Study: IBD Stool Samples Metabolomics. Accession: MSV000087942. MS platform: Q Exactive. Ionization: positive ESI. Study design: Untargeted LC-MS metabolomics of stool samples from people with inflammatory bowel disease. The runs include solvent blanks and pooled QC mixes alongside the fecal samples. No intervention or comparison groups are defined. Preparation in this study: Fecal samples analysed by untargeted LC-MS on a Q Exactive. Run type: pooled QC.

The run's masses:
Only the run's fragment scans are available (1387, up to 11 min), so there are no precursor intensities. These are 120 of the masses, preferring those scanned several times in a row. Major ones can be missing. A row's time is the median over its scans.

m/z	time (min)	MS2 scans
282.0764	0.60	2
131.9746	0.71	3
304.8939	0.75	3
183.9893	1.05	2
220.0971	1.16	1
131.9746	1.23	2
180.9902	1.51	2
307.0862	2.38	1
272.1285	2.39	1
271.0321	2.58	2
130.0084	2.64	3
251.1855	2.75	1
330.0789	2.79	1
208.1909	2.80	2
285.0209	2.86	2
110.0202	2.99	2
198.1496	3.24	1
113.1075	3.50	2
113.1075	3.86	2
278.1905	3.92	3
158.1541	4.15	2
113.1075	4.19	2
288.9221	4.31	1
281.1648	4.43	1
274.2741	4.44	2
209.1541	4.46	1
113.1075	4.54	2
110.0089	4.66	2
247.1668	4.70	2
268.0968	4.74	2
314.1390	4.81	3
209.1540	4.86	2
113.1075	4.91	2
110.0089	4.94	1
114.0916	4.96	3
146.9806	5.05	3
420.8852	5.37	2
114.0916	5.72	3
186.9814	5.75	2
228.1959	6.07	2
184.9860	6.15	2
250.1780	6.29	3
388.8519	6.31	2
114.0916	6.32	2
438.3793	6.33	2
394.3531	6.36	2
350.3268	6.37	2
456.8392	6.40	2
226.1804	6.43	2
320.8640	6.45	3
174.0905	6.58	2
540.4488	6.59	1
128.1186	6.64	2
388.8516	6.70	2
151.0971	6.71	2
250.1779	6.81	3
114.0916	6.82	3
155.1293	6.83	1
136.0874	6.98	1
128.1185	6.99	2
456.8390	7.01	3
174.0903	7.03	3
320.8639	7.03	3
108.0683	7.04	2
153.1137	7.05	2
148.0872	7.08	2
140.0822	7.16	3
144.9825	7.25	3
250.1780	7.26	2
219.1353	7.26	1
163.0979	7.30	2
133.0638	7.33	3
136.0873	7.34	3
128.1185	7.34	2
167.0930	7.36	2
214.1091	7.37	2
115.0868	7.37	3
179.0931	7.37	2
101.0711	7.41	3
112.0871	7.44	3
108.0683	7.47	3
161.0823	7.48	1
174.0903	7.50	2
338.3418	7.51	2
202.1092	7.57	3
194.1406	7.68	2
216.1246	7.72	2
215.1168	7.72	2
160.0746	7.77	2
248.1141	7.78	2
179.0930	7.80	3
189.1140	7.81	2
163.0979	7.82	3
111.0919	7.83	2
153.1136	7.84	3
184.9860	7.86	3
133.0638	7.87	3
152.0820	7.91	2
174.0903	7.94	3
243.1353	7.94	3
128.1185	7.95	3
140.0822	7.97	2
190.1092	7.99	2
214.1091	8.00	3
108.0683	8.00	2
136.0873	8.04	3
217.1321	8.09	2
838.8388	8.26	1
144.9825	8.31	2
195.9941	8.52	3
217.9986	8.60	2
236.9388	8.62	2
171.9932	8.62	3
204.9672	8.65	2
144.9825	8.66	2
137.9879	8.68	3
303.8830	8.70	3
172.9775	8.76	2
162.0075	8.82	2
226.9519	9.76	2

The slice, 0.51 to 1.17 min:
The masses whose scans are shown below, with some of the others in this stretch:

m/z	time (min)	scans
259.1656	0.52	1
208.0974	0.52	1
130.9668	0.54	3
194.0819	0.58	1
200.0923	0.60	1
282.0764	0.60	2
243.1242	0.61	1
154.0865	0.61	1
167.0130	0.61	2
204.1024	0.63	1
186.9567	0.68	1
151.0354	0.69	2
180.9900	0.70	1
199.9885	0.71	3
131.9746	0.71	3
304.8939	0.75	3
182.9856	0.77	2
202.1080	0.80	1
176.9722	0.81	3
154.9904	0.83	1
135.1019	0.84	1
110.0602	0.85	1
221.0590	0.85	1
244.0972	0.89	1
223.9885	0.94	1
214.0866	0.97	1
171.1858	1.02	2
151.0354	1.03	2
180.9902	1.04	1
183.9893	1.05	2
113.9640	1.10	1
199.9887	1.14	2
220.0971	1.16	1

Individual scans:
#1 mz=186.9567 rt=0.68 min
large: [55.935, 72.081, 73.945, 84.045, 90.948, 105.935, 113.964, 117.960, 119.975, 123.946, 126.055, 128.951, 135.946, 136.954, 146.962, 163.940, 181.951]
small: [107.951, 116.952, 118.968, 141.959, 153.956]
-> Likely inorganic or metal-containing ion.

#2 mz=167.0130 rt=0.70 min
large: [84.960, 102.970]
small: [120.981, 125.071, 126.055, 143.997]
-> Reads as calcium adduct ion (CaC5H7N2O2+).

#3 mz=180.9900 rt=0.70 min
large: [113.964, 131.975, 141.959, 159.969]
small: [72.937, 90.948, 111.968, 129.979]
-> Likely inorganic or metal-containing ion.

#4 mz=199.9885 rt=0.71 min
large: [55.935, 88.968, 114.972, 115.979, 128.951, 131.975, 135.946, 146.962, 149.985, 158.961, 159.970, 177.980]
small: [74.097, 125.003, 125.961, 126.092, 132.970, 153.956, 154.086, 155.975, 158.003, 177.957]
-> Likely inorganic or metal-containing ion.

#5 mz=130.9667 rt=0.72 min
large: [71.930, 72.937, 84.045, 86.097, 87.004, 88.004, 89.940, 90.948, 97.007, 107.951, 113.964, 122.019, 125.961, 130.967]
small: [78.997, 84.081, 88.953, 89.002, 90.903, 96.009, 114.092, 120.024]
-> Reads as iron adduct ion (FeC2H5NO2+).

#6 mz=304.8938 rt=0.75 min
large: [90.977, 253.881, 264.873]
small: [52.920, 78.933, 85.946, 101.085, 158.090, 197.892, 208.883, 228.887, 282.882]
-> Likely inorganic or metal-containing ion. A better scan would help confirm this.

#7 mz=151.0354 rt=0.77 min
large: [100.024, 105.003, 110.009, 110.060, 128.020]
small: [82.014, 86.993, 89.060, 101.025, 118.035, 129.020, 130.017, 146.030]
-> Reads as magnesium adduct ion (MgC5H7N2O2+).

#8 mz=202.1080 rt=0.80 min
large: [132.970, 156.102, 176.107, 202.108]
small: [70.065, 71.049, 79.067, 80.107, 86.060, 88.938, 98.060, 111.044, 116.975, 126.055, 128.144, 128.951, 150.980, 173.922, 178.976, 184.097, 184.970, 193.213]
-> C9H16NO4+; most likely C9H15NO4 as [M+H]+. No structure assigned.
Fragment ions:
  202.108: C9H16NO4+ (precursor)
  184.097: C9H14NO3+
  156.102: C8H14NO2+
  126.055: C6H8NO2+
  111.044: C6H7O2+
  98.060: C5H8NO+
  86.060: C4H8NO+
  71.049: C4H7O+
  70.065: C4H8N+
Candidates for C9H15NO4 [M+H]+, with the chance of each:
  CC(C)C(=O)C(=O)NCCCC(=O)O (in silico), p=0.07
  CCC(C(=O)O)N1CCCC1C(=O)O, p=0.07
  CCCC(=O)C(=O)NCCCC(=O)O (in silico), p=0.05
  not listed, p=0.81

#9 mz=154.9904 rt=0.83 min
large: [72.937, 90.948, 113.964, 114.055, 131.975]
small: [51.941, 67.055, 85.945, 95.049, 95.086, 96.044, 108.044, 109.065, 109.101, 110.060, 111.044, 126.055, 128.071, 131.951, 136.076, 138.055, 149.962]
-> Reads as iron adduct ion (FeC4H7N2O+).

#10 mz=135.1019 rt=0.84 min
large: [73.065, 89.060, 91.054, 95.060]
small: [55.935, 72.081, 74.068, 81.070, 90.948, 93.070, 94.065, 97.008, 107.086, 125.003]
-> [M+H]+ of C6H14O3, probably 2-(2-Ethoxyethoxy)ethanol, CCOCCOCCO. Class: Organooxygen compounds.
Fragment ions:
  89.060: C4H9O2+
  81.070: C6H9+
  73.065: C4H9O+ (piece *CCOCC)
Candidates for C6H14O3 [M+H]+, with the chance of each:
  2-(2-Ethoxyethoxy)ethanol, CCOCCOCCO, p=0.80
  not listed, p=0.20

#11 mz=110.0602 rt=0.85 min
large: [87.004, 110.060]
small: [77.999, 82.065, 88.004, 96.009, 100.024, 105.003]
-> Best ion formula, uncertain: C6H8NO+. A better scan would help confirm this. Much of the strong signal is not assigned to this ion.

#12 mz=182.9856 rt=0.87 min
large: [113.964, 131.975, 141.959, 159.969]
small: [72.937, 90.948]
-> Likely inorganic or metal-containing ion.

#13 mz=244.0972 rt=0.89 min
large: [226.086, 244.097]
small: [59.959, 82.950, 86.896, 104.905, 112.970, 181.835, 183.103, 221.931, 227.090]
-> Best ion formula, uncertain: C14H14NO3+. A better scan would help confirm this.
Fragment ions:
  244.097: C14H14NO3+ (precursor)
  226.086: C14H12NO2+

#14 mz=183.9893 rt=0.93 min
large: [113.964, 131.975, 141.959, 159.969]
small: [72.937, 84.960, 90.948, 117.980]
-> Likely inorganic or metal-containing ion.

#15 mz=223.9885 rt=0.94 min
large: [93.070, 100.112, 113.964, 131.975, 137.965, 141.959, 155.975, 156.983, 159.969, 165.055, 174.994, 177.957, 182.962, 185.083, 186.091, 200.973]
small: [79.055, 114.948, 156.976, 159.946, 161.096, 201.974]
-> Likely inorganic or metal-containing ion.

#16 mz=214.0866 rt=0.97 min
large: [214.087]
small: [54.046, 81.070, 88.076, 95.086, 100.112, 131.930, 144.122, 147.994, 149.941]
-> Best ion formula, uncertain: C13H12NO2+.

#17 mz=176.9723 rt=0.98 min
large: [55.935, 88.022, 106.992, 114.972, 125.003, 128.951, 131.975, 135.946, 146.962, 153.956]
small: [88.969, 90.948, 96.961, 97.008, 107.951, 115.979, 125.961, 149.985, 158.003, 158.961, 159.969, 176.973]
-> Likely inorganic or metal-containing ion.

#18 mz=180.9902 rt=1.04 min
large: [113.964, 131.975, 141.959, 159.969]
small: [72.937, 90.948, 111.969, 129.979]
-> Likely inorganic or metal-containing ion.

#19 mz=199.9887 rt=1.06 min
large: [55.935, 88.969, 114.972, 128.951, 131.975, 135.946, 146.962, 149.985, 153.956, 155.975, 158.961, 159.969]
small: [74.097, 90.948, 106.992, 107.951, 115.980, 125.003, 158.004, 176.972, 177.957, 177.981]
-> Likely inorganic or metal-containing ion.

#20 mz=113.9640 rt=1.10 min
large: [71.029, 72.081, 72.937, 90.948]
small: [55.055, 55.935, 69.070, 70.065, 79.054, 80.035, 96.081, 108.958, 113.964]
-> Reads as iron adduct ion (FeC2H4NO+).

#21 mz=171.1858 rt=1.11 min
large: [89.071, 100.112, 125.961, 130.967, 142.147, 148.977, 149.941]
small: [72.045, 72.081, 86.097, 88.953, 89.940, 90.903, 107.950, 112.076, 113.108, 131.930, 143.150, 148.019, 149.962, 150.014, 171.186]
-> Best ion formula, uncertain: C10H23N2+. A better scan would help confirm this.

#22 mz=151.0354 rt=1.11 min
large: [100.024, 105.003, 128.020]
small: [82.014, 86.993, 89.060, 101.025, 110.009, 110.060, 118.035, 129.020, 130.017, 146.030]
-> Reads as magnesium adduct ion (MgC5H7N2O2+).

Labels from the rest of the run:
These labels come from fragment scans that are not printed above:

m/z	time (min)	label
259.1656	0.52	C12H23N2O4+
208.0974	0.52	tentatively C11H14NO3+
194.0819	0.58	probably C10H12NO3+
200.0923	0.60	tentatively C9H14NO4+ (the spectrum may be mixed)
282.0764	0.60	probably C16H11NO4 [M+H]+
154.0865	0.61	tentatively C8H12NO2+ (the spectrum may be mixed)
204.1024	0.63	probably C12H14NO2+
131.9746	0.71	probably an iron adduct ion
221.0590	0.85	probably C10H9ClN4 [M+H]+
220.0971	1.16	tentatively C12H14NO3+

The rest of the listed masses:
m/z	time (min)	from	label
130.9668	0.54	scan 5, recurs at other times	probably an iron adduct ion (perhaps background, or a peak's tail)
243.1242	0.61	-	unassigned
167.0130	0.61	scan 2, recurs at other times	probably a calcium adduct ion (perhaps background, or a peak's tail)
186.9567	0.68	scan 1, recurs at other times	probably an inorganic or metal-containing ion (perhaps background, or a peak's tail)
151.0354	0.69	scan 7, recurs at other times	probably a magnesium adduct ion (perhaps background, or a peak's tail)
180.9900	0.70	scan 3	probably an inorganic or metal-containing ion
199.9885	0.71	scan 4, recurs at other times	probably an inorganic or metal-containing ion (perhaps background, or a peak's tail)
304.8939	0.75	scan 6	probably an inorganic or metal-containing ion
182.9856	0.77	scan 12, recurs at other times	probably an inorganic or metal-containing ion (perhaps background, or a peak's tail)
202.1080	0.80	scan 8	probably C9H15NO4 [M+H]+
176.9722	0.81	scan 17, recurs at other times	probably an inorganic or metal-containing ion (perhaps background, or a peak's tail)
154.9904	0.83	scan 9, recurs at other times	probably an iron adduct ion (perhaps background, or a peak's tail)
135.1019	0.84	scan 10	likely 2-(2-Ethoxyethoxy)ethanol, C6H14O3 [M+H]+, usually a lab contaminant
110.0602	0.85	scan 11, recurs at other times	tentatively C6H8NO+ (the spectrum may be mixed) (perhaps background, or a peak's tail)
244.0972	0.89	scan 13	tentatively C14H14NO3+
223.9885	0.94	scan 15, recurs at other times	probably an inorganic or metal-containing ion (perhaps background, or a peak's tail)
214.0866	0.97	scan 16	tentatively C13H12NO2+
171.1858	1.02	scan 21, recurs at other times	tentatively C10H23N2+ (perhaps background, or a peak's tail)
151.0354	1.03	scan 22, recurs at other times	probably a magnesium adduct ion (perhaps background, or a peak's tail)
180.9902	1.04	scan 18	probably an inorganic or metal-containing ion
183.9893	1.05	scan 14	probably an inorganic or metal-containing ion
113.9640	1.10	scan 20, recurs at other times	probably an iron adduct ion (perhaps background, or a peak's tail)
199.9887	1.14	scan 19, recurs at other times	probably an inorganic or metal-containing ion (perhaps background, or a peak's tail)